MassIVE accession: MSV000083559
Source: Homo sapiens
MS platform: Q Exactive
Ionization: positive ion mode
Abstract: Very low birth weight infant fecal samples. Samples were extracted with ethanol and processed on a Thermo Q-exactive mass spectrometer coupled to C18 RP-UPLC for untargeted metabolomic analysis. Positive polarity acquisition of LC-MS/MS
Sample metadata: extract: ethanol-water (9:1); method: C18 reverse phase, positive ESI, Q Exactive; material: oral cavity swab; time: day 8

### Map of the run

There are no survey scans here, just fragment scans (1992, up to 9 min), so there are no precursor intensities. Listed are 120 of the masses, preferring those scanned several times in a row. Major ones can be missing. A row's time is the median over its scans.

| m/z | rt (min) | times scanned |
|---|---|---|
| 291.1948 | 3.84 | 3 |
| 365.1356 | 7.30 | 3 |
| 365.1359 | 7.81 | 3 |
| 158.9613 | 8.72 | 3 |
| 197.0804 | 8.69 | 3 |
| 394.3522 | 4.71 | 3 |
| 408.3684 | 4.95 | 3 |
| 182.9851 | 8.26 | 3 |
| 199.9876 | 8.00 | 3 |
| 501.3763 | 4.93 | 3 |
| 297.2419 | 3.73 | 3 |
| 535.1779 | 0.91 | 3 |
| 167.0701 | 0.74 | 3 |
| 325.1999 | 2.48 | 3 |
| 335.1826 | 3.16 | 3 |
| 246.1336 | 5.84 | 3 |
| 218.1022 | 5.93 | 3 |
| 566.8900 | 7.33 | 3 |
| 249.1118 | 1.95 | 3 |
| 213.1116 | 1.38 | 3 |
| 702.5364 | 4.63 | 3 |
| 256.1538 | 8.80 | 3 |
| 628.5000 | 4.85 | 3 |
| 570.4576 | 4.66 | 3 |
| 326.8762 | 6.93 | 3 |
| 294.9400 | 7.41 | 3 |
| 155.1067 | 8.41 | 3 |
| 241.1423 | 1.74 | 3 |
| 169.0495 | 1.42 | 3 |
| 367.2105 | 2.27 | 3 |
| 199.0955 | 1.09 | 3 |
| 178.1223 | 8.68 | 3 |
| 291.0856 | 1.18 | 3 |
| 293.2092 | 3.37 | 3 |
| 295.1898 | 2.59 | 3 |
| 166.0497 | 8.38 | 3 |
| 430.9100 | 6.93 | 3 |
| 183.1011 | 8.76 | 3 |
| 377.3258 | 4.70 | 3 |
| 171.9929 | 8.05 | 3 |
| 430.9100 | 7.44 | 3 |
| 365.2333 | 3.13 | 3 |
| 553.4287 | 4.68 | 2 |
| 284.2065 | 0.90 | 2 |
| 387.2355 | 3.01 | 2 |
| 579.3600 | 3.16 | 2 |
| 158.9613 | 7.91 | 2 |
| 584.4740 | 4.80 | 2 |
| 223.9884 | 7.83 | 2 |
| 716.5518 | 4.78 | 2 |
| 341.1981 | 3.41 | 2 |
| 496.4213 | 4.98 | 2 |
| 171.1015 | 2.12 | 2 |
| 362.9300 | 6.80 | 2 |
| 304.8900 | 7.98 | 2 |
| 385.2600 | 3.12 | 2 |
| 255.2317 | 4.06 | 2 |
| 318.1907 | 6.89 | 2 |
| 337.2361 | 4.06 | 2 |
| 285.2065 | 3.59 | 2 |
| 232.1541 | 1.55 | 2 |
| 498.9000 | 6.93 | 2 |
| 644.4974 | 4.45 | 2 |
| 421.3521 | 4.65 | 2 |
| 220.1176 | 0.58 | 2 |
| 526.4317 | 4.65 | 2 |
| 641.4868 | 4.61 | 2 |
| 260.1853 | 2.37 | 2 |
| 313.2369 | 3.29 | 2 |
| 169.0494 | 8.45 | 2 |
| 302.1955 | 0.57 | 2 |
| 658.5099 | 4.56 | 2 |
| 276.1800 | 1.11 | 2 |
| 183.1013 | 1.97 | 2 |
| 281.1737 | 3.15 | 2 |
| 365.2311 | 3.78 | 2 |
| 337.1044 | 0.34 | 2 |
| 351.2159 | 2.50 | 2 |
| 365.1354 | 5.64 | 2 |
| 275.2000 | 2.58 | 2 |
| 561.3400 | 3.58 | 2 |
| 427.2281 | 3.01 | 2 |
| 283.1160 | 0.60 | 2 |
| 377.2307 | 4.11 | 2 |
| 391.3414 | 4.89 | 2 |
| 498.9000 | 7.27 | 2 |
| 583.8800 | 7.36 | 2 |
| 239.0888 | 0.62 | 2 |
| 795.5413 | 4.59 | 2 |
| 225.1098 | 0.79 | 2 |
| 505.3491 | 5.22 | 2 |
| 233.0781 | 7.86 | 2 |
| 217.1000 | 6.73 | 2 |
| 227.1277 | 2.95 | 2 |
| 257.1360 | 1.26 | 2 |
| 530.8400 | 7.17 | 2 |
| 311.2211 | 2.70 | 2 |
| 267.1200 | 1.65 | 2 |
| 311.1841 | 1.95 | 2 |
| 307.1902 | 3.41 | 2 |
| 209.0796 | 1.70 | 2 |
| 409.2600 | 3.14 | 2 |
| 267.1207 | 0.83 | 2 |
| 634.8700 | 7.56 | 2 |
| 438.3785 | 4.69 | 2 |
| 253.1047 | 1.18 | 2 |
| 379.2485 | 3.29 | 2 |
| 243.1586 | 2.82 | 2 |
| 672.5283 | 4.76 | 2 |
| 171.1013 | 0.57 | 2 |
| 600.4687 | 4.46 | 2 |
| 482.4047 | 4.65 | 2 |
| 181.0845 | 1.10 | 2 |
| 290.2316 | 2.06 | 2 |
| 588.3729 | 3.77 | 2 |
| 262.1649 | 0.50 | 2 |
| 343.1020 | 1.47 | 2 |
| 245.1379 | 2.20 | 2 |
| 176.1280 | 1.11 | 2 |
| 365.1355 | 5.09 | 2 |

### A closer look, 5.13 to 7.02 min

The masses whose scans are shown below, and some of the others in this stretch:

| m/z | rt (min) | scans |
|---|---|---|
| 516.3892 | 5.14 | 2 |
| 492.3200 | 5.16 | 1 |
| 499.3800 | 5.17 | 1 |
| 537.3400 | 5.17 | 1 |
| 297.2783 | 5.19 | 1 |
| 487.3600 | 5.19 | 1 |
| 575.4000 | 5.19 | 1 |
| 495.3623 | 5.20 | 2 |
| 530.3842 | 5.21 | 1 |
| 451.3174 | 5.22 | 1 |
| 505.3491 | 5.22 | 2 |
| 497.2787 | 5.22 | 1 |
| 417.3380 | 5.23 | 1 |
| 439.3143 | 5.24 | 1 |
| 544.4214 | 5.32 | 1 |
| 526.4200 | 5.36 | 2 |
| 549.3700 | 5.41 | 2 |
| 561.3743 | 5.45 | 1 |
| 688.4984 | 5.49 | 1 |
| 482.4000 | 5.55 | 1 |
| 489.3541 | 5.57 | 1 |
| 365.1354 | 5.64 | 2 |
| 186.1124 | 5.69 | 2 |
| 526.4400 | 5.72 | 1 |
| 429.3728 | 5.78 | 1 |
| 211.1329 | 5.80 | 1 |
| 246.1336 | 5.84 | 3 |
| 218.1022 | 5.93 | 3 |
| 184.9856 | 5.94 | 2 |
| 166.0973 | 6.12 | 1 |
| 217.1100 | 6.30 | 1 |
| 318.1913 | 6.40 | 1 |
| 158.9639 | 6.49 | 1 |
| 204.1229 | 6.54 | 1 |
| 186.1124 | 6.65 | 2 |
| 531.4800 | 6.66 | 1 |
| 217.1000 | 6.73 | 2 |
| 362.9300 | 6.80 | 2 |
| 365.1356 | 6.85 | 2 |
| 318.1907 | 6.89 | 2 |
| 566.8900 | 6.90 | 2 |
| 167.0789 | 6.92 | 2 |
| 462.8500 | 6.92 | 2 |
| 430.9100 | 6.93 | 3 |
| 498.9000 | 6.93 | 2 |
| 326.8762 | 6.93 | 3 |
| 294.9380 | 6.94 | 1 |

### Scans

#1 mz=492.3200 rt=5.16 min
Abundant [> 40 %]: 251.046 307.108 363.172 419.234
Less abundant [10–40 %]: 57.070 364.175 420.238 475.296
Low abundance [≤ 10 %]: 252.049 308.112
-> Tentatively bis(2,4-ditert-butylphenyl) hydrogen phosphate, CC(C)(C)c1ccc(OP(=O)(O)Oc2ccc(C(C)(C)C)cc2C(C)(C)C)c(C(C)(C)C)c1 (C28H43O4P, [M+NH4]+). Estimated probability 0.63. Likely class: Organic phosphoric acids and derivatives.
Peak assignments:
475.296: C28H44O4P+ loss of NH3
419.234: C24H36O4P+ loss of C4H11N
363.172: C20H28O4P+
307.108: C16H20O4P+
251.046: C12H12O4P+
57.070: C4H9+
Ranked candidates for C28H43O4P [M+NH4]+:
bis(2,4-ditert-butylphenyl) hydrogen phosphate, CC(C)(C)c1ccc(OP(=O)(O)Oc2ccc(C(C)(C)C)cc2C(C)(C)C)c(C(C)(C)C)c1: 63%
bis(2,6-ditert-butylphenyl) hydrogen phosphate, CC(C)(C)c1cccc(C(C)(C)C)c1OP(=O)(O)Oc1c(C(C)(C)C)cccc1C(C)(C)C: 4%
bis(3,5-ditert-butylphenyl) hydrogen phosphate, CC(C)(C)c1cc(OP(=O)(O)Oc2cc(C(C)(C)C)cc(C(C)(C)C)c2)cc(C(C)(C)C)c1: 3%
something else: 30%

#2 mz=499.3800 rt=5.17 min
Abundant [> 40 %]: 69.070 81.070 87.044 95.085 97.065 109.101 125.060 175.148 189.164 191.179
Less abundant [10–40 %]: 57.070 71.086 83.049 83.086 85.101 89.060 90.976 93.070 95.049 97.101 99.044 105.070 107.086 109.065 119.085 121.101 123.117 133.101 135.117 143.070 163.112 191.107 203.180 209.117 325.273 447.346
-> Best ion formula, uncertain: C32H51O4+. Estimated probability 0.59.
Peak assignments:
447.346: C28H47O4+ loss of C4H4
325.273: C20H37O3+
209.117: C12H17O3+
203.180: C15H23+
191.179: C14H23+
191.107: C12H15O2+
189.164: C14H21+
175.148: C13H19+
163.112: C11H15O+
143.070: C7H11O3+
135.117: C10H15+
125.060: C7H9O2+
123.117: C9H15+
119.085: C9H11+
109.101: C8H13+
109.065: C7H9O+
107.086: C8H11+
105.070: C8H9+
99.044: C5H7O2+
97.101: C7H13+
97.065: C6H9O+
95.085: C7H11+
95.049: C6H7O+
93.070: C7H9+
87.044: C4H7O2+
85.101: C6H13+
83.086: C6H11+
83.049: C5H7O+
81.070: C6H9+
71.086: C5H11+
69.070: C5H9+
57.070: C4H9+

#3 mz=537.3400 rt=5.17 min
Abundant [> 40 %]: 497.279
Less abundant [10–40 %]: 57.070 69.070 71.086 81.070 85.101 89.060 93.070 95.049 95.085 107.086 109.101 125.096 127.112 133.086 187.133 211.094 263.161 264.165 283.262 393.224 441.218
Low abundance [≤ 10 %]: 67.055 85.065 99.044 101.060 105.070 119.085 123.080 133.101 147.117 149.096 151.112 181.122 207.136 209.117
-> Best ion formula, uncertain: C28H50NaO8+. Another ion of the same compound would help confirm this. Estimated probability 0.77.
Peak assignments:
393.224: C20H34NaO6+
283.262: C18H35O2+
263.161: C14H24NaO3+
211.094: C9H16NaO4+
209.117: C12H17O3+
207.136: C11H20NaO2+
187.133: C10H19O3+
181.122: C11H17O2+
151.112: C10H15O+
147.117: C11H15+
127.112: C8H15O+
119.085: C9H11+
109.101: C8H13+
107.086: C8H11+
105.070: C8H9+
101.060: C5H9O2+
99.044: C5H7O2+
95.085: C7H11+
95.049: C6H7O+
93.070: C7H9+
85.101: C6H13+
85.065: C5H9O+
81.070: C6H9+
71.086: C5H11+
69.070: C5H9+
67.055: C5H7+
57.070: C4H9+

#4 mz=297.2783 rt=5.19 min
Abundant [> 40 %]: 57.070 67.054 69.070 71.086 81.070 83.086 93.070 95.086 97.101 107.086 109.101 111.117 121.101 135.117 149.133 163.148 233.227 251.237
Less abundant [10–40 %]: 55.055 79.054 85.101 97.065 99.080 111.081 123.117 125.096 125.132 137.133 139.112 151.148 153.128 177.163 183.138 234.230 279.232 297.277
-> Tentatively the lipid FA 18:1 methyl ester (C19H36O2, [M+H]+). Estimated probability 0.62.
Peak assignments:
297.277: precursor
251.237: C17H31O+ loss of C2H6O
233.227: C17H29+
183.138: C11H19O2+
163.148: C12H19+
153.128: C10H17O+
151.148: C11H19+
149.133: C11H17+
139.112: C9H15O+
137.133: C10H17+
135.117: C10H15+
125.132: C9H17+
123.117: C9H15+
111.117: C8H15+
111.081: C7H11O+
109.101: C8H13+
107.086: C8H11+
99.080: C6H11O+
97.101: C7H13+
97.065: C6H9O+
95.086: C7H11+
93.070: C7H9+
85.101: C6H13+
83.086: C6H11+
81.070: C6H9+
79.054: C6H7+
71.086: C5H11+
69.070: C5H9+
67.054: C5H7+
57.070: C4H9+
55.055: C4H7+

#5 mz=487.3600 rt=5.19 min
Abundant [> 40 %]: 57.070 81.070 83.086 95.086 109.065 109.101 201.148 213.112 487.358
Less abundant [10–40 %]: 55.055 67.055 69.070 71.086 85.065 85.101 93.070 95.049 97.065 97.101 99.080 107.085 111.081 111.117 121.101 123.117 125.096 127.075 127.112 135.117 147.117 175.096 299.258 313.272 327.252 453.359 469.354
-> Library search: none. Ranked ion formulas (unconfirmed): C27H51O7+, score 0.28. Low-mass fragments fit 147.117 C11H15+, 135.117 C10H15+, 123.117 C9H15+, 111.117 C8H15+, 109.101 C8H13+, 107.085 C8H11+, 97.101 C7H13+, 95.086 C7H11+, 93.070 C7H9+, 85.101 C6H13+, 85.065 C5H9O+, 83.086 C6H11+, 81.070 C6H9+, 71.086 C5H11+, 69.070 C5H9+, 67.055 C5H7+, 57.070 C4H9+, 55.055 C4H7+.

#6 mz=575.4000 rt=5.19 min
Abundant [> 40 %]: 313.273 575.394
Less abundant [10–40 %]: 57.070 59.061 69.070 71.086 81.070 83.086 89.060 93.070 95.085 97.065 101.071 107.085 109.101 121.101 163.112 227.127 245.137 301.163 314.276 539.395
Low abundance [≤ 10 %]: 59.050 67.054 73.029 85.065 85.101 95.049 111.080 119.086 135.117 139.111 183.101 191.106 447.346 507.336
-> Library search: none. Ranked ion formulas (unconfirmed): C28H55N4O8+, score 0.11. Mass differences fit C5H8 to 507.336. Low-mass fragments fit 135.117 C10H15+, 119.086 C9H11+, 109.101 C8H13+, 107.085 C8H11+, 101.071 C4H9N2O+, 95.085 C7H11+, 93.070 C7H9+, 89.060 C4H9O2+, 85.101 C6H13+, 83.086 C6H11+, 81.070 C6H9+, 73.029 C3H5O2+, 71.086 C5H11+, 69.070 C5H9+, 67.054 C5H7+, 59.061 C2H7N2+, 59.050 C3H7O+, 57.070 C4H9+.

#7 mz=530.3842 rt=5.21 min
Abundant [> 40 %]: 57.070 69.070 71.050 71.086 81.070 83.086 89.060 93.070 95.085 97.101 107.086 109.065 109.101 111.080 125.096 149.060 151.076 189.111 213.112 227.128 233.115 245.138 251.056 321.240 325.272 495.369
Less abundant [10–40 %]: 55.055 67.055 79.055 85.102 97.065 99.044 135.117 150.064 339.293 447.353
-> Best ion formula, uncertain: C32H52NO5+. Another ion of the same compound would help confirm this. Estimated probability 0.71.
Peak assignments:
495.369: C32H49NO3+•
339.293: C24H37N+•
325.272: C20H37O3+
245.138: C12H21O5+
227.128: C12H19O4+
213.112: C11H17O4+
189.111: C9H17O4+
151.076: C9H11O2+
149.060: C9H9O2+
135.117: C10H15+
111.080: C7H11O+
109.101: C8H13+
109.065: C7H9O+
107.086: C8H11+
99.044: C5H7O2+
97.101: C7H13+
97.065: C6H9O+
95.085: C7H11+
93.070: C7H9+
85.102: C6H13+
83.086: C6H11+
81.070: C6H9+
79.055: C6H7+
71.086: C5H11+
71.050: C4H7O+
69.070: C5H9+
67.055: C5H7+
57.070: C4H9+
55.055: C4H7+

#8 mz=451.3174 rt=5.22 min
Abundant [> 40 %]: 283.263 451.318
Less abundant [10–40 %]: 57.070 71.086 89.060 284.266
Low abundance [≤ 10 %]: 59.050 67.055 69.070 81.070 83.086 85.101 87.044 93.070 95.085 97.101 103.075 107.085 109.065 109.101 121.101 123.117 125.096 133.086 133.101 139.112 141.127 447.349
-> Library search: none. Ranked ion formulas (unconfirmed): C23H48O6P+, score 0.21; C25H43N2O5+, score 0.17. Low-mass fragments fit 123.117 C9H15+, 109.101 C8H13+, 107.085 C8H11+, 97.101 C7H13+, 95.085 C7H11+, 93.070 C7H9+, 89.060 C4H9O2+, 87.044 C4H7O2+, 85.101 C6H13+, 83.086 C6H11+, 81.070 C6H9+, 71.086 C5H11+, 69.070 C5H9+, 67.055 C5H7+, 59.050 C3H7O+, 57.070 C4H9+.

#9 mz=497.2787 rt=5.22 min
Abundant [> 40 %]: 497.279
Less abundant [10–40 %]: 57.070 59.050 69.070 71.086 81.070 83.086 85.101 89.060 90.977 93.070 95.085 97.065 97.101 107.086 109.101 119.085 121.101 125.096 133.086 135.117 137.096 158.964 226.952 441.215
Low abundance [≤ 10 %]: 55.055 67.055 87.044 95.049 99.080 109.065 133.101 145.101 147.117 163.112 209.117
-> Appears at about the same time as scan 1, and the two masses fit one molecule, C28H43O4P, as [M+NH4]+ there and [M+Na]+ here. The ion is then C28H43NaO4P+.
Peak assignments:
497.279: precursor
441.215: C24H35NaO4P+ loss of C4H8
163.112: C11H15O+
147.117: C11H15+
145.101: C11H13+
137.096: C9H13O+
135.117: C10H15+
119.085: C9H11+
109.101: C8H13+
109.065: C7H9O+
107.086: C8H11+
99.080: C6H11O+
97.101: C7H13+
97.065: C6H9O+
95.085: C7H11+
95.049: C6H7O+
93.070: C7H9+
85.101: C6H13+
83.086: C6H11+
81.070: C6H9+
71.086: C5H11+
69.070: C5H9+
67.055: C5H7+
59.050: C3H7O+
57.070: C4H9+
55.055: C4H7+

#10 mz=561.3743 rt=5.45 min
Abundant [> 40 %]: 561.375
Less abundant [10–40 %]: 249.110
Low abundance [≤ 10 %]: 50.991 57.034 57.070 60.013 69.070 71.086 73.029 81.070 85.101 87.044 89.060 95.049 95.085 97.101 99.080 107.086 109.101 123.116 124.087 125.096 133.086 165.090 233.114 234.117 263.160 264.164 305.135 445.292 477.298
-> Likely formula C31H54O7 ([M+Na]+, ion C31H54NaO7+). Estimated probability 0.92. Likely class: Glycerolipids. Another ion of the same compound would help confirm this.
Peak assignments:
561.375: precursor
445.292: C25H42NaO5+
305.135: C15H22NaO5+
263.160: C14H24NaO3+
249.110: C12H18NaO4+
233.114: C12H18NaO3+
165.090: C8H14NaO2+
123.116: C9H15+
109.101: C8H13+
107.086: C8H11+
99.080: C6H11O+
97.101: C7H13+
95.085: C7H11+
95.049: C6H7O+
87.044: C4H7O2+
85.101: C6H13+
81.070: C6H9+
73.029: C3H5O2+
71.086: C5H11+
69.070: C5H9+
57.070: C4H9+
57.034: C3H5O+

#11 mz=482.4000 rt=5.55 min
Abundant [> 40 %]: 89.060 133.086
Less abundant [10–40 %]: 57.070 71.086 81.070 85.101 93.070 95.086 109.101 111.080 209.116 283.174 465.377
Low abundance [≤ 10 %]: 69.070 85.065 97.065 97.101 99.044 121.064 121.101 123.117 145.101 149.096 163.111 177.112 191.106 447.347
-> The ion is C32H52NO2+. Another ion of the same compound would help confirm this. Estimated probability 0.95.
Peak assignments:
191.106: C12H15O2+
163.111: C11H15O+
145.101: C11H13+
123.117: C9H15+
121.064: C8H9O+
111.080: C7H11O+
109.101: C8H13+
99.044: C5H7O2+
97.101: C7H13+
97.065: C6H9O+
95.086: C7H11+
93.070: C7H9+
85.101: C6H13+
85.065: C5H9O+
81.070: C6H9+
71.086: C5H11+
69.070: C5H9+
57.070: C4H9+

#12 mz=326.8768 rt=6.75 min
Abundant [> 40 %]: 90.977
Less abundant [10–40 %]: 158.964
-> Reads as salt cluster ion (C2H4O4Cl2F3Na3K+). Estimated probability 0.96.

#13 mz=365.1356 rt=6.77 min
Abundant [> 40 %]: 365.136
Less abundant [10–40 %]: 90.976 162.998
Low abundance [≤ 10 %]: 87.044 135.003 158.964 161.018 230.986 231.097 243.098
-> The ion is C20H22NaO5+. Another ion of the same compound would help confirm this.

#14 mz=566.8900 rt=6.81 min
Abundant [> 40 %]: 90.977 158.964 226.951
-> Reads as salt cluster ion. Estimated probability 0.80.

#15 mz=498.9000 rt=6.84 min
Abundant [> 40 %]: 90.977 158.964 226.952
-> Reads as salt cluster ion. Estimated probability 0.96.

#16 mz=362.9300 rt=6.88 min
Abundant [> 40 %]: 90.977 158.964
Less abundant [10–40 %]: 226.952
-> Reads as salt cluster ion. Estimated probability 0.97.

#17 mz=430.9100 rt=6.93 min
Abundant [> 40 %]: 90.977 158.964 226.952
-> Reads as salt cluster ion. Estimated probability 0.80.

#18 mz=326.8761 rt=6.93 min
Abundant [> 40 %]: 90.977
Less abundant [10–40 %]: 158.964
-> Reads as salt cluster ion (C2H4O4Cl2F3Na3K+). Estimated probability 0.96.

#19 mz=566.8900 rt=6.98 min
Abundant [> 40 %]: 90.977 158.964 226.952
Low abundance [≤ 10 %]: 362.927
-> Reads as salt cluster ion. Estimated probability 0.80.

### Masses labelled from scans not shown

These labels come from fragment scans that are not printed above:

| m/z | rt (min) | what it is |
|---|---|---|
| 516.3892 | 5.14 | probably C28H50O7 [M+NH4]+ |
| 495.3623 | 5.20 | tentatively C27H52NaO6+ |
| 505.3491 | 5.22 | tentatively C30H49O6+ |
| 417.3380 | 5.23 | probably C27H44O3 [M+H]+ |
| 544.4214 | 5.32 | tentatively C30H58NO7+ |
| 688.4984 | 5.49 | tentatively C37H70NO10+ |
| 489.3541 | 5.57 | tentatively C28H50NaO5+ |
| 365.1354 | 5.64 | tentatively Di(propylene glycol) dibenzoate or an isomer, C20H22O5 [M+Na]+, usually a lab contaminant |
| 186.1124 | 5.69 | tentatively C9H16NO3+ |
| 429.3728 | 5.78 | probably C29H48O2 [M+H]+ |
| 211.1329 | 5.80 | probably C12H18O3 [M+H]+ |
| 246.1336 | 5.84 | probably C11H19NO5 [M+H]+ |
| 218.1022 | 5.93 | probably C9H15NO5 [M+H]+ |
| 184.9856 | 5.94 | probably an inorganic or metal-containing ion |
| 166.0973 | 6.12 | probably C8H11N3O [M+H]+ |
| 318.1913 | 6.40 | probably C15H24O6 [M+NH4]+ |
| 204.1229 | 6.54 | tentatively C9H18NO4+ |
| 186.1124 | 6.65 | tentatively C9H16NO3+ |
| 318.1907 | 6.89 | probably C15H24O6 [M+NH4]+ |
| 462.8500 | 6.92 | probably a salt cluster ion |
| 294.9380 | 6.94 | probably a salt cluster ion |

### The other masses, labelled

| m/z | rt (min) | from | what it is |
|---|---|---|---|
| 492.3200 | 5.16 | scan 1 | tentatively bis(2,4-ditert-butylphenyl) hydrogen phosphate, C28H43O4P [M+NH4]+, usually a lab contaminant |
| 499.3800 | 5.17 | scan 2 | tentatively C32H51O4+ |
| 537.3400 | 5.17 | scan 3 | tentatively C28H50NaO8+ |
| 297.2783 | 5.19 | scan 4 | tentatively FA 18:1 methyl ester, C19H36O2 [M+H]+ |
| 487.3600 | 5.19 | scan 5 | unlabelled |
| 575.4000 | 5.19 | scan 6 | unlabelled |
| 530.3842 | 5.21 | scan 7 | tentatively C32H52NO5+ |
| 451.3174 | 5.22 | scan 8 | unlabelled |
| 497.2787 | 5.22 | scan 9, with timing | probably [M+Na]+ of the molecule that gives 492.3200 (C28H43O4P), usually a lab contaminant |
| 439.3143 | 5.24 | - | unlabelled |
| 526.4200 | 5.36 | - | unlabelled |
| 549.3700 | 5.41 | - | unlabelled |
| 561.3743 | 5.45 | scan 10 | probably C31H54O7 [M+Na]+ |
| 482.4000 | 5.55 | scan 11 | probably C32H52NO2+ |
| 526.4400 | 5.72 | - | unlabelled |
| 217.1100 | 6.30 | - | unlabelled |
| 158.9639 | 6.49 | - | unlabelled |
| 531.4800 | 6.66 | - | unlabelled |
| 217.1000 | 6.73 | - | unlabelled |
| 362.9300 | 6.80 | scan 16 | probably a salt cluster ion |
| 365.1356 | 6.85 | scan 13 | probably C20H22NaO5+ |
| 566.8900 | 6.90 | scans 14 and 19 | probably a salt cluster ion |
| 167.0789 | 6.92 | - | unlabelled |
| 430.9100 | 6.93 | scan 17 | probably a salt cluster ion |
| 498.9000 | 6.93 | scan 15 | probably a salt cluster ion |
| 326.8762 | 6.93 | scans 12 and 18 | probably a salt cluster ion |

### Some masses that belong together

- At 5.16 min, 2 masses probably come from one molecule, tentatively bis(2,4-ditert-butylphenyl) hydrogen phosphate (C28H43O4P), usually a lab contaminant: 492.3200 [M+NH4]+ and 497.2787 [M+Na]+.